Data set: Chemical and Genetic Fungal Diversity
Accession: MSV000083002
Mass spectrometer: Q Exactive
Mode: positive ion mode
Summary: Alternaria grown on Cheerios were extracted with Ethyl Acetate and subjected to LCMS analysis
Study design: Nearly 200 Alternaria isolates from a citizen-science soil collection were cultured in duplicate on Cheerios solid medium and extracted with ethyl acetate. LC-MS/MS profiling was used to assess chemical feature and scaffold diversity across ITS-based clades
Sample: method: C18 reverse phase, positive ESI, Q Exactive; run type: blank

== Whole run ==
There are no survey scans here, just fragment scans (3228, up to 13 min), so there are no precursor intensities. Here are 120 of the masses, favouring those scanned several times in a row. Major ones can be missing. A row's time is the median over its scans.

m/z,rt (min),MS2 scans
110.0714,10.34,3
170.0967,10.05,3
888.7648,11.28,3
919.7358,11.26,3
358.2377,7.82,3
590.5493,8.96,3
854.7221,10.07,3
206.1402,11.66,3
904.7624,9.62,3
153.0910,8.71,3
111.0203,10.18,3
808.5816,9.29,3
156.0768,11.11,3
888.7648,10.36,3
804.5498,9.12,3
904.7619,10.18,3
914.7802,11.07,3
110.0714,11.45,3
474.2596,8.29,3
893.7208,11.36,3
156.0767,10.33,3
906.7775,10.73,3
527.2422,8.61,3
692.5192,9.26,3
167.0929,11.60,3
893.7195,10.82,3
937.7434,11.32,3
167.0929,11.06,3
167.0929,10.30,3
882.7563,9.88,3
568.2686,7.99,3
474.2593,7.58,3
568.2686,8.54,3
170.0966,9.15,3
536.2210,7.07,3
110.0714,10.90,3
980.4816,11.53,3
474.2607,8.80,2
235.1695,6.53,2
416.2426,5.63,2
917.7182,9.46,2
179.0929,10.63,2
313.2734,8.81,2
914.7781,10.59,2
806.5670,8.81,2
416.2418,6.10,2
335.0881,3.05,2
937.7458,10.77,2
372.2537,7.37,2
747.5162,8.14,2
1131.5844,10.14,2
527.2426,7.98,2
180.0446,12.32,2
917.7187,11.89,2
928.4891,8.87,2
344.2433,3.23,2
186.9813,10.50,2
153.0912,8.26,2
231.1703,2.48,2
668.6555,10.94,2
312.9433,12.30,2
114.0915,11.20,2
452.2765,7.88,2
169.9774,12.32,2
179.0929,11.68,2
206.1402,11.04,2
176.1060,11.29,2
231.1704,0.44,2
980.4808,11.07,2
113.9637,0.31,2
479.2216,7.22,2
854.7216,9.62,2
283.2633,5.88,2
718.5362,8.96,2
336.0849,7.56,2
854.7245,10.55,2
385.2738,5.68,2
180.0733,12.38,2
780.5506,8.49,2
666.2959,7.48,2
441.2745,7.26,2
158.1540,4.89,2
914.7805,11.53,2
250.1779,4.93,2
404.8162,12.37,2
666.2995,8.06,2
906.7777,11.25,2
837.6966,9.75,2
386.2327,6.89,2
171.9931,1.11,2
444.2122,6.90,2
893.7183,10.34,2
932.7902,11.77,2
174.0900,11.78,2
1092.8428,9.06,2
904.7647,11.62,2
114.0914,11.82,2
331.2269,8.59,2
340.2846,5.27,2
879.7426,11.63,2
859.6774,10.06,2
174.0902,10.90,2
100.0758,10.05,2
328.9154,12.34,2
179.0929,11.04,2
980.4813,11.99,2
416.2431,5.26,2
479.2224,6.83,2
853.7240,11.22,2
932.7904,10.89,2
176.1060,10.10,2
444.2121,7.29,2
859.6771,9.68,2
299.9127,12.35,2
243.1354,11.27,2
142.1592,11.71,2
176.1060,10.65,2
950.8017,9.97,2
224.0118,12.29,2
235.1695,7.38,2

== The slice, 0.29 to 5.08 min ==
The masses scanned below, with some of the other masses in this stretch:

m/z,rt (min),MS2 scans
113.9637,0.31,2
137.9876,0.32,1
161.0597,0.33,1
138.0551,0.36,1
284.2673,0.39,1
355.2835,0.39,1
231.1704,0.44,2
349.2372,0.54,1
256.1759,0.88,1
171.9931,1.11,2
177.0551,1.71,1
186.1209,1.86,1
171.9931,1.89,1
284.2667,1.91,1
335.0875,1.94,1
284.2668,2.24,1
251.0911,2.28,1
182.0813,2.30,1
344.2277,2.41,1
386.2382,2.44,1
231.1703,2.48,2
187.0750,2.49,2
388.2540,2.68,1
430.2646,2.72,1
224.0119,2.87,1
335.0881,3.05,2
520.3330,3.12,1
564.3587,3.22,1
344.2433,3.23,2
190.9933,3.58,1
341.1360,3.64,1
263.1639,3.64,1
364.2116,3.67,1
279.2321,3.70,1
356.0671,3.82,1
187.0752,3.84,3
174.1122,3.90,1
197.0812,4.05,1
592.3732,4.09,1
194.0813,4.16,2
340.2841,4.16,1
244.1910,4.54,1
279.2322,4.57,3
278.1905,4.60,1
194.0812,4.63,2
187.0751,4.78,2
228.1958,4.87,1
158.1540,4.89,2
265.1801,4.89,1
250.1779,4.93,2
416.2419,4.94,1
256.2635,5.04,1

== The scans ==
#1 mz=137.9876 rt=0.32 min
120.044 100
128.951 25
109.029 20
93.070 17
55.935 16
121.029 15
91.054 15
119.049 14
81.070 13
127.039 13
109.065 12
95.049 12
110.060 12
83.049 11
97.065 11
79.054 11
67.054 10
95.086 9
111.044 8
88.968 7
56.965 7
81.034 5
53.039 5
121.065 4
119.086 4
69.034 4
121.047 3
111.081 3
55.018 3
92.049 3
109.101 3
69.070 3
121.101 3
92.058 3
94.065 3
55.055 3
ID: Unknown.

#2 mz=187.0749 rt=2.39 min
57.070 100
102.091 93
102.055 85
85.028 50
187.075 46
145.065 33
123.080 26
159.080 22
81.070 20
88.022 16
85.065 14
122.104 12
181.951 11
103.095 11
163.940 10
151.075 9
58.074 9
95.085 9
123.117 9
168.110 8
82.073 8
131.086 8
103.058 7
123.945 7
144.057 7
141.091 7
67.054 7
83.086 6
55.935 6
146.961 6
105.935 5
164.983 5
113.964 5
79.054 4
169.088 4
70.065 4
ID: Tentative composition C12H11O2+.

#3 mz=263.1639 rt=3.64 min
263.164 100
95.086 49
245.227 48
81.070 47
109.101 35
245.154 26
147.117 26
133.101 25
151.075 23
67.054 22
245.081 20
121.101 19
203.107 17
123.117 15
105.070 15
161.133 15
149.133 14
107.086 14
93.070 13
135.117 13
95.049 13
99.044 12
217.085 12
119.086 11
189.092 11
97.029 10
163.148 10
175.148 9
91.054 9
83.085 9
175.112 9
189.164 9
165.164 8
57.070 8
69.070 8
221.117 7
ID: The ion is C16H23O3+.
Candidates for C16H24O4 [M+H-H2O]+, with the chance of each: CC1CCCC=CC2CC(O)CC2C(O)C=CC(=O)O1: 0.28; other: 0.72
Assigned peaks: 263.164 precursor; 245.154 C16H21O2+ (loss of H2O); 221.117 C13H17O3+ (loss of C3H6); 203.107 C13H15O2+ (loss of C3H8O); 189.164 C14H21+ (loss of C2H2O3); 189.092 C12H13O2+ (loss of C4H10O); 175.148 C13H19+ (loss of C3H4O3); 175.112 C12H15O+ (loss of C4H8O2); 165.164 C12H21+ (loss of C4H2O3); 163.148 C12H19+; 161.133 C12H17+; 151.075 C9H11O2+; 149.133 C11H17+; 147.117 C11H15+; 135.117 C10H15+; 133.101 C10H13+; 123.117 C9H15+; 121.101 C9H13+; 119.086 C9H11+; 109.101 C8H13+; 107.086 C8H11+; 105.070 C8H9+; 99.044 C5H7O2+; 97.029 C5H5O2+; 95.086 C7H11+; 95.049 C6H7O+; 93.070 C7H9+; 91.054 C7H7+; 83.085 C6H11+; 81.070 C6H9+; 69.070 C5H9+; 67.054 C5H7+; 57.070 C4H9+

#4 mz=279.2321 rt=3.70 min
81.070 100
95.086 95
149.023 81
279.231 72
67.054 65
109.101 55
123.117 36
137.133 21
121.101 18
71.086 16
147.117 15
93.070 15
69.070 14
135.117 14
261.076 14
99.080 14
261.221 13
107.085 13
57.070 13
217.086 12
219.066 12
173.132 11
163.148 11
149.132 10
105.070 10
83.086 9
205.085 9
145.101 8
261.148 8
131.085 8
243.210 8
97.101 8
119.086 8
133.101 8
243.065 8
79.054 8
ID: The ion is C18H31O2+.
Assigned peaks: 279.231 precursor; 261.221 C18H29O+ (loss of H2O); 243.210 C18H27+ (loss of 2 H2O); 163.148 C12H19+; 149.132 C11H17+; 147.117 C11H15+; 145.101 C11H13+; 137.133 C10H17+; 135.117 C10H15+; 133.101 C10H13+; 131.085 C10H11+; 123.117 C9H15+; 121.101 C9H13+; 119.086 C9H11+; 109.101 C8H13+; 107.085 C8H11+; 105.070 C8H9+; 99.080 C6H11O+; 97.101 C7H13+; 95.086 C7H11+; 93.070 C7H9+; 83.086 C6H11+; 81.070 C6H9+; 79.054 C6H7+; 71.086 C5H11+; 69.070 C5H9+; 67.054 C5H7+; 57.070 C4H9+

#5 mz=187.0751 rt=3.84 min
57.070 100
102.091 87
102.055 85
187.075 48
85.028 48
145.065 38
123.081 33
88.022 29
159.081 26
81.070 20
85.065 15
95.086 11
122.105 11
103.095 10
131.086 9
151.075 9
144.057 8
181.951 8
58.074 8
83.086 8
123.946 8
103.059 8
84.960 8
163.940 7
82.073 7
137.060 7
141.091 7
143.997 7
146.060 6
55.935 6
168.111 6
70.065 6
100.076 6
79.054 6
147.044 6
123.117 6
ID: Tentative composition C12H11O2+.

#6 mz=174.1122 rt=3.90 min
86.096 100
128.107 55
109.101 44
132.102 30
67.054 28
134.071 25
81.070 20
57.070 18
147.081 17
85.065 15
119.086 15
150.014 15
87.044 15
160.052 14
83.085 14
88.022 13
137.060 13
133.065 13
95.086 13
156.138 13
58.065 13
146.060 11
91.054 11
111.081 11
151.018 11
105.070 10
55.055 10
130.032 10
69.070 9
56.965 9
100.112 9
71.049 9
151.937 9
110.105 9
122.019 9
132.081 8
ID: Ion C8H16NO3+, likely [M+H]+ of C8H15NO3; structure open.
Candidates for C8H15NO3 [M+H]+, with the chance of each: N-acetyl-l-leucine, CC(=O)NC(CC(C)C)C(=O)O: 0.08; N-Acetyl-allo-isoleucine, CCC(C)C(NC(C)=O)C(=O)O: 0.08; N-acetyl-d-norleucine, CCCCC(NC(C)=O)C(=O)O: 0.04; other: 0.80
Assigned peaks: 132.102 C6H14NO2+ (loss of C2H2O); 128.107 C7H14NO+ (loss of CH2O2); 111.081 C7H11O+ (loss of CH5NO2); 100.112 C6H14N+ (loss of C2H2O3); 95.086 C7H11+ (loss of CH5NO3); 91.054 C7H7+; 87.044 C4H7O2+ (loss of C4H9NO); 86.096 C5H12N+ (loss of C3H4O3); 85.065 C5H9O+ (loss of C3H7NO2); 83.085 C6H11+ (loss of C2H5NO3); 81.070 C6H9+ (loss of C2H7NO3); 71.049 C4H7O+; 69.070 C5H9+; 67.054 C5H7+; 58.065 C3H8N+; 57.070 C4H9+; 55.055 C4H7+

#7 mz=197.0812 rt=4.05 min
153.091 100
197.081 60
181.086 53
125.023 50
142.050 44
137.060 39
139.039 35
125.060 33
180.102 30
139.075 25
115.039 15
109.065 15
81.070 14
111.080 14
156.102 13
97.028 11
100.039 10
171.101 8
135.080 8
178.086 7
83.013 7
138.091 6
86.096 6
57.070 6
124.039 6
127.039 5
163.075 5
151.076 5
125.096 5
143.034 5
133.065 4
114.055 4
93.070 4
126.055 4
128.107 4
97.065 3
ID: The ion is C10H13O4+.
Assigned peaks: 197.081 precursor; 153.091 C9H13O2+ (loss of CO2); 151.076 C9H11O2+ (loss of CH2O2); 143.034 C6H7O4+ (loss of C4H6); 139.075 C8H11O2+ (loss of C2H2O2); 139.039 C7H7O3+ (loss of C3H6O); 137.060 C8H9O2+ (loss of C2H4O2); 135.080 C9H11O+ (loss of CH2O3); 133.065 C9H9O+ (loss of CH2O2 + H2O); 127.039 C6H7O3+ (loss of C4H6O); 125.096 C8H13O+ (loss of C2O3); 125.060 C7H9O2+ (loss of C3H4O2); 125.023 C6H5O3+ (loss of C4H8O); 115.039 C5H7O3+ (loss of C5H6O); 111.080 C7H11O+ (loss of C3H2O3); 109.065 C7H9O+ (loss of C3H4O3); 97.028 C5H5O2+; 93.070 C7H9+; 83.013 C4H3O2+; 81.070 C6H9+; 57.070 C4H9+

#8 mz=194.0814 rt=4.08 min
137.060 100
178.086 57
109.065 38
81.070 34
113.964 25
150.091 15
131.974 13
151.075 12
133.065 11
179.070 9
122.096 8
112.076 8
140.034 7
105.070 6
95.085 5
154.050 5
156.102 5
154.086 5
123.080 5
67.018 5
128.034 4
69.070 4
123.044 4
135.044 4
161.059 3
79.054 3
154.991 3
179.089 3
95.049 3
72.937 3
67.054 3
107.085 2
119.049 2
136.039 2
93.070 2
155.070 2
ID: The ion is C10H12NO3+.
Assigned peaks: 154.050 C7H8NO3+ (loss of C3H4); 151.075 C9H11O2+ (loss of HNCO); 150.091 C9H12NO+ (loss of CO2); 140.034 C6H6NO3+ (loss of C4H6); 137.060 C8H9O2+ (loss of C2H3NO); 133.065 C9H9O+ (loss of CH3NO2); 128.034 C5H6NO3+ (loss of C5H6); 123.080 C8H11O+ (loss of C2HNO2); 122.096 C8H12N+ (loss of C2O3); 112.076 C6H10NO+ (loss of C4H2O2); 109.065 C7H9O+ (loss of C3H3NO2); 105.070 C8H9+ (loss of C2H3NO3); 95.085 C7H11+ (loss of C3HNO3); 81.070 C6H9+; 69.070 C5H9+; 67.018 C4H3O+

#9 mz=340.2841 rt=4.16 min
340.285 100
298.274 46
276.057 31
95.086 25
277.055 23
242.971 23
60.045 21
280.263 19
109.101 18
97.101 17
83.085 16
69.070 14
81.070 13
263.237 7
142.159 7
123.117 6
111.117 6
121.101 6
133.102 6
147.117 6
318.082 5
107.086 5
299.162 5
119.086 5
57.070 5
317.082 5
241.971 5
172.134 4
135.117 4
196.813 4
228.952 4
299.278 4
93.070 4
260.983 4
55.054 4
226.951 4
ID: The ion is C20H38NO3+.
Assigned peaks: 340.285 precursor; 298.274 C18H36NO2+ (loss of C2H2O); 280.263 C18H34NO+ (loss of C2H4O2); 263.237 C18H31O+ (loss of C2H7NO2); 172.134 C9H18NO2+; 147.117 C11H15+; 142.159 C9H20N+; 135.117 C10H15+; 133.102 C10H13+; 123.117 C9H15+; 121.101 C9H13+; 119.086 C9H11+; 111.117 C8H15+; 109.101 C8H13+; 107.086 C8H11+; 97.101 C7H13+; 95.086 C7H11+; 93.070 C7H9+; 83.085 C6H11+; 81.070 C6H9+; 69.070 C5H9+; 60.045 C2H6NO+; 57.070 C4H9+; 55.054 C4H7+

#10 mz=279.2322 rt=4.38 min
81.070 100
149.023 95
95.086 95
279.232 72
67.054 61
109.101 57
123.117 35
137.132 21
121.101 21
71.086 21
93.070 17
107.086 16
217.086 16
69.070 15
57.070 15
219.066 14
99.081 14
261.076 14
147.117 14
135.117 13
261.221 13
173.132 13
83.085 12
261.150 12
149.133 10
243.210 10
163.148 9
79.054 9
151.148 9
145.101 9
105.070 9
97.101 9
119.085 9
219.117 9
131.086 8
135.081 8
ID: The ion is C18H31O2+.
Assigned peaks: 279.232 precursor; 261.221 C18H29O+ (loss of H2O); 243.210 C18H27+ (loss of 2 H2O); 163.148 C12H19+; 151.148 C11H19+; 149.133 C11H17+; 147.117 C11H15+; 145.101 C11H13+; 137.132 C10H17+; 135.117 C10H15+; 135.081 C9H11O+; 131.086 C10H11+; 123.117 C9H15+; 121.101 C9H13+; 119.085 C9H11+; 109.101 C8H13+; 107.086 C8H11+; 105.070 C8H9+; 99.081 C6H11O+; 97.101 C7H13+; 95.086 C7H11+; 93.070 C7H9+; 83.085 C6H11+; 81.070 C6H9+; 79.054 C6H7+; 71.086 C5H11+; 69.070 C5H9+; 67.054 C5H7+; 57.070 C4H9+

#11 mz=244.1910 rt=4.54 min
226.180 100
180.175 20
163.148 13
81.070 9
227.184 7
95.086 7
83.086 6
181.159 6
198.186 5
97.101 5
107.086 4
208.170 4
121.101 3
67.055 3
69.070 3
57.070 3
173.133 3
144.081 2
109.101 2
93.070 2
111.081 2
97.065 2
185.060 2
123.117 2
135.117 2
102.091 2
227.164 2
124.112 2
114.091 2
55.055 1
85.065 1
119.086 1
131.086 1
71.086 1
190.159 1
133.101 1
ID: Ion C13H26NO3+, likely [M+H]+ of C13H25NO3; structure open. Likely class: Fatty Acyls.
Candidates for C13H25NO3 [M+H]+, with the chance of each: 13-amino-13-oxotridecanoic acid, NC(=O)CCCCCCCCCCCC(=O)O (in silico): 0.21; other: 0.79
Assigned peaks: 226.180 C13H24NO2+ (loss of H2O); 198.186 C12H24NO+ (loss of CH2O2); 181.159 C12H21O+ (loss of CH5NO2); 180.175 C12H22N+ (loss of CH2O2 + H2O); 163.148 C12H19+; 107.086 C8H11+; 97.101 C7H13+; 95.086 C7H11+; 83.086 C6H11+; 81.070 C6H9+

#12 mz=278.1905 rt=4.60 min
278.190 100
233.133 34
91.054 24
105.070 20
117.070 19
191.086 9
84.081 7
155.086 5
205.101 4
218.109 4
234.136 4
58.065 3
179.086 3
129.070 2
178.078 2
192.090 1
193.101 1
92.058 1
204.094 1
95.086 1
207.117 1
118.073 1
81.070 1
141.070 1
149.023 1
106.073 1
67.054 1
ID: Level 2: Amitriptyline | C20H23N | [M+H]+ | c1cccc2c1C(=CCCN(C)C)c1ccccc1CC2. Compound class: Benzenoids / Dibenzocycloheptenes.
Assigned peaks: 278.190 precursor; 233.133 C18H17+ (loss of C2H7N); 218.109 C17H14+•; 207.117 C16H15+ (loss of C4H9N); 205.101 C16H13+ (loss of C4H11N); 193.101 C15H13+ (loss of C5H11N); 191.086 C15H11+ (loss of C5H13N); 179.086 C14H11+ (loss of C6H13N); 155.086 C12H11+; 141.070 C11H9+; 129.070 C10H9+; 117.070 C9H9+; 105.070 C8H9+; 91.054 C7H7+ benzyl/tropylium; 84.081 C5H10N+; 58.065 C3H8N+ dimethyliminium

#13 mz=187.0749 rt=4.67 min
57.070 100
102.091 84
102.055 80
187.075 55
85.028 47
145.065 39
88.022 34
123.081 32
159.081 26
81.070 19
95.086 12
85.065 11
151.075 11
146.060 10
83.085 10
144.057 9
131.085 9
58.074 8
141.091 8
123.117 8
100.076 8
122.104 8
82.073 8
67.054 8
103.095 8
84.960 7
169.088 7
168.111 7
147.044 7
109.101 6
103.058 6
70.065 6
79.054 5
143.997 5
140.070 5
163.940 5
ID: Tentative composition C12H11O2+.

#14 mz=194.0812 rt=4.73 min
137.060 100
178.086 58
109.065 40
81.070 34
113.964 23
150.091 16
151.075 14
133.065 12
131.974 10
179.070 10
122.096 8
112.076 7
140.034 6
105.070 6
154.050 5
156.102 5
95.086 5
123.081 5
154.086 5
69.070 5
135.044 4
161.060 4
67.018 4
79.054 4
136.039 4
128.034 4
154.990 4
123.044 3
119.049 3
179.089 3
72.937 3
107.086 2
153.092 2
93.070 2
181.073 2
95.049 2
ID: The ion is C10H12NO3+.
Assigned peaks: 154.050 C7H8NO3+ (loss of C3H4); 151.075 C9H11O2+ (loss of HNCO); 150.091 C9H12NO+ (loss of CO2); 140.034 C6H6NO3+ (loss of C4H6); 137.060 C8H9O2+ (loss of C2H3NO); 135.044 C8H7O2+ (loss of C2H5NO); 133.065 C9H9O+ (loss of CH3NO2); 123.081 C8H11O+ (loss of C2HNO2); 122.096 C8H12N+ (loss of C2O3); 112.076 C6H10NO+ (loss of C4H2O2); 109.065 C7H9O+ (loss of C3H3NO2); 105.070 C8H9+ (loss of C2H3NO3); 95.086 C7H11+ (loss of C3HNO3); 81.070 C6H9+; 69.070 C5H9+

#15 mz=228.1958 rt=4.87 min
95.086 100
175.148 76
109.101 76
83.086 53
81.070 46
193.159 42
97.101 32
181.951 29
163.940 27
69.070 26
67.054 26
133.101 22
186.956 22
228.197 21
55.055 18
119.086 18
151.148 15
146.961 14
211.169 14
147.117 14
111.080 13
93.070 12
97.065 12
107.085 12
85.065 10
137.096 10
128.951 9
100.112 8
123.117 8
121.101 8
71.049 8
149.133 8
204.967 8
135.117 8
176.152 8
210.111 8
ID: The ion is C13H26NO2+. Likely class: Fatty Acyls.
Assigned peaks: 228.197 precursor; 211.169 C13H23O2+ (loss of NH3); 193.159 C13H21O+ (loss of H2O + NH3); 175.148 C13H19+ (loss of 2 H2O + NH3); 151.148 C11H19+ (loss of C2H7NO2); 149.133 C11H17+; 147.117 C11H15+; 135.117 C10H15+; 133.101 C10H13+; 123.117 C9H15+; 121.101 C9H13+; 119.086 C9H11+; 111.080 C7H11O+; 109.101 C8H13+; 107.085 C8H11+; 100.112 C6H14N+; 97.101 C7H13+; 97.065 C6H9O+; 95.086 C7H11+; 93.070 C7H9+; 85.065 C5H9O+; 83.086 C6H11+; 81.070 C6H9+; 71.049 C4H7O+; 69.070 C5H9+; 67.054 C5H7+; 55.055 C4H7+

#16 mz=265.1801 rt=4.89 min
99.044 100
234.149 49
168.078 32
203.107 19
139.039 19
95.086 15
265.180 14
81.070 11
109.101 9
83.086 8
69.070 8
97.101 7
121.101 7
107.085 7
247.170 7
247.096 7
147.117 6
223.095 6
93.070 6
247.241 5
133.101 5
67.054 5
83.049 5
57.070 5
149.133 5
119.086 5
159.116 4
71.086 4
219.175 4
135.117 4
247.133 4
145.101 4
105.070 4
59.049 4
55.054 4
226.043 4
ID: The ion is C16H25O3+.
Assigned peaks: 265.180 precursor; 247.170 C16H23O2+ (loss of H2O); 219.175 C15H23O+ (loss of CH2O2); 203.107 C13H15O2+; 168.078 C9H12O3+•; 159.116 C12H15+; 149.133 C11H17+; 147.117 C11H15+; 145.101 C11H13+; 139.039 C7H7O3+; 135.117 C10H15+; 133.101 C10H13+; 121.101 C9H13+; 119.086 C9H11+; 109.101 C8H13+; 107.085 C8H11+; 105.070 C8H9+; 99.044 C5H7O2+; 97.101 C7H13+; 95.086 C7H11+; 93.070 C7H9+; 83.086 C6H11+; 83.049 C5H7O+; 81.070 C6H9+; 71.086 C5H11+; 69.070 C5H9+; 67.054 C5H7+; 57.070 C4H9+

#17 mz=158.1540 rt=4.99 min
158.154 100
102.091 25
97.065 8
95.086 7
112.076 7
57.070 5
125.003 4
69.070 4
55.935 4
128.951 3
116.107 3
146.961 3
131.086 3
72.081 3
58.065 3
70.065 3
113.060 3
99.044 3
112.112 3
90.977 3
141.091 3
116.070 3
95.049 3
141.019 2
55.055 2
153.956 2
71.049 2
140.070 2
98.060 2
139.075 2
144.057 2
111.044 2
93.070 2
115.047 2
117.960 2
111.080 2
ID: Ion C9H20NO+, likely [M+H]+ of C9H19NO; structure open.
Assigned peaks: 158.154 precursor; 116.107 C6H14NO+ (loss of C3H6); 112.112 C7H14N+ (loss of C2H6O); 102.091 C5H12NO+ (loss of C4H8); 95.086 C7H11+; 72.081 C4H10N+ (loss of C5H10O); 71.049 C4H7O+ (loss of C5H13N); 70.065 C4H8N+ (loss of C5H12O); 69.070 C5H9+ (loss of C4H11NO); 58.065 C3H8N+; 57.070 C4H9+; 55.055 C4H7+

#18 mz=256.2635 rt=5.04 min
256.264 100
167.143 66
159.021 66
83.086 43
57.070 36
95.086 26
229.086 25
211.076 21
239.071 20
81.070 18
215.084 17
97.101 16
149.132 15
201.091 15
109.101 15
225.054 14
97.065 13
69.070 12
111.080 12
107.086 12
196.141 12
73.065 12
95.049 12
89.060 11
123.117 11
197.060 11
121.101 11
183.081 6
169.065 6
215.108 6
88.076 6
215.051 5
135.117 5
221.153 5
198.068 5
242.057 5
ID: Tentative composition C16H34NO+.

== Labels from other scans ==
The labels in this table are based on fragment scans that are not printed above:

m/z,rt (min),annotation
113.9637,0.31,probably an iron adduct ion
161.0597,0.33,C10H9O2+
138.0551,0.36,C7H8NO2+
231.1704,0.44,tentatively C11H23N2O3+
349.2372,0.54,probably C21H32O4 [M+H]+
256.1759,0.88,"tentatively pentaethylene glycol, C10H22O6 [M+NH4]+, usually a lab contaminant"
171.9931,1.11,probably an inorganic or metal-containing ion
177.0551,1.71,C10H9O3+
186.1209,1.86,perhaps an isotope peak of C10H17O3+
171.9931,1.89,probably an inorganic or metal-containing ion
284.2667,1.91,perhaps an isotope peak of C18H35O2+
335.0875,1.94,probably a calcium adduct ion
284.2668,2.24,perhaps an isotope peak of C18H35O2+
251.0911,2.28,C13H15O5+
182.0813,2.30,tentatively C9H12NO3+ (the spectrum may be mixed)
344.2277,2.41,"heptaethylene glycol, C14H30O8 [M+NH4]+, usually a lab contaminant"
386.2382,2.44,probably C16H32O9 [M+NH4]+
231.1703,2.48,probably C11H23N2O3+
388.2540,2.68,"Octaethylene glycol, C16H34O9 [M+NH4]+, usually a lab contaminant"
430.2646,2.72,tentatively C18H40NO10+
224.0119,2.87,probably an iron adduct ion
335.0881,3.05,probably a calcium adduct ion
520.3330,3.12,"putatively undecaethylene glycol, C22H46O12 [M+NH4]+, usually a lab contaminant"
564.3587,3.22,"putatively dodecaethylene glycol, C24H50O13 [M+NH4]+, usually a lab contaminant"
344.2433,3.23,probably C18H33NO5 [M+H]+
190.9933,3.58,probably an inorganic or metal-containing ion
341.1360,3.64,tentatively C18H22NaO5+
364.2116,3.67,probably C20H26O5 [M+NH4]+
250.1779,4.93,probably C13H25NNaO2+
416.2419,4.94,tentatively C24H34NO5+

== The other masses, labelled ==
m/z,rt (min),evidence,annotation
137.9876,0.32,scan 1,unlabelled
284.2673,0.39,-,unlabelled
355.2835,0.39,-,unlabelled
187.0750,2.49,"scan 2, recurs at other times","tentatively C12H11O2+ (perhaps background, or a peak's tail)"
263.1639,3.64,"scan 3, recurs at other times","C16H23O3+ (perhaps background, or a peak's tail)"
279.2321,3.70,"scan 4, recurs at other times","C18H31O2+ (perhaps background, or a peak's tail)"
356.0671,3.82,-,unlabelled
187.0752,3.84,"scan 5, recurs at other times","tentatively C12H11O2+ (perhaps background, or a peak's tail)"
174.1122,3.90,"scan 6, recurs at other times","probably C8H15NO3 [M+H]+ (perhaps background, or a peak's tail)"
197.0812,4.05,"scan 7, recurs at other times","C10H13O4+ (perhaps background, or a peak's tail)"
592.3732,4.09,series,"probably an ethoxylated polymer, one of a series with steps of C2H4O"
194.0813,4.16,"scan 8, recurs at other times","C10H12NO3+ (perhaps background, or a peak's tail)"
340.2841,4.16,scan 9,C20H38NO3+
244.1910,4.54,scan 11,probably C13H25NO3 [M+H]+
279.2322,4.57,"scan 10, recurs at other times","C18H31O2+ (perhaps background, or a peak's tail)"
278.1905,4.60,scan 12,"putatively Amitriptyline, C20H23N [M+H]+"
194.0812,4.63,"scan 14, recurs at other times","C10H12NO3+ (perhaps background, or a peak's tail)"
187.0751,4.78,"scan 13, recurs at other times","tentatively C12H11O2+ (perhaps background, or a peak's tail)"
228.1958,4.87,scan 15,C13H26NO2+
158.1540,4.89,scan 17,probably C9H19NO [M+H]+
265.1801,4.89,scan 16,C16H25O3+
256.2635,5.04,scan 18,tentatively C16H34NO+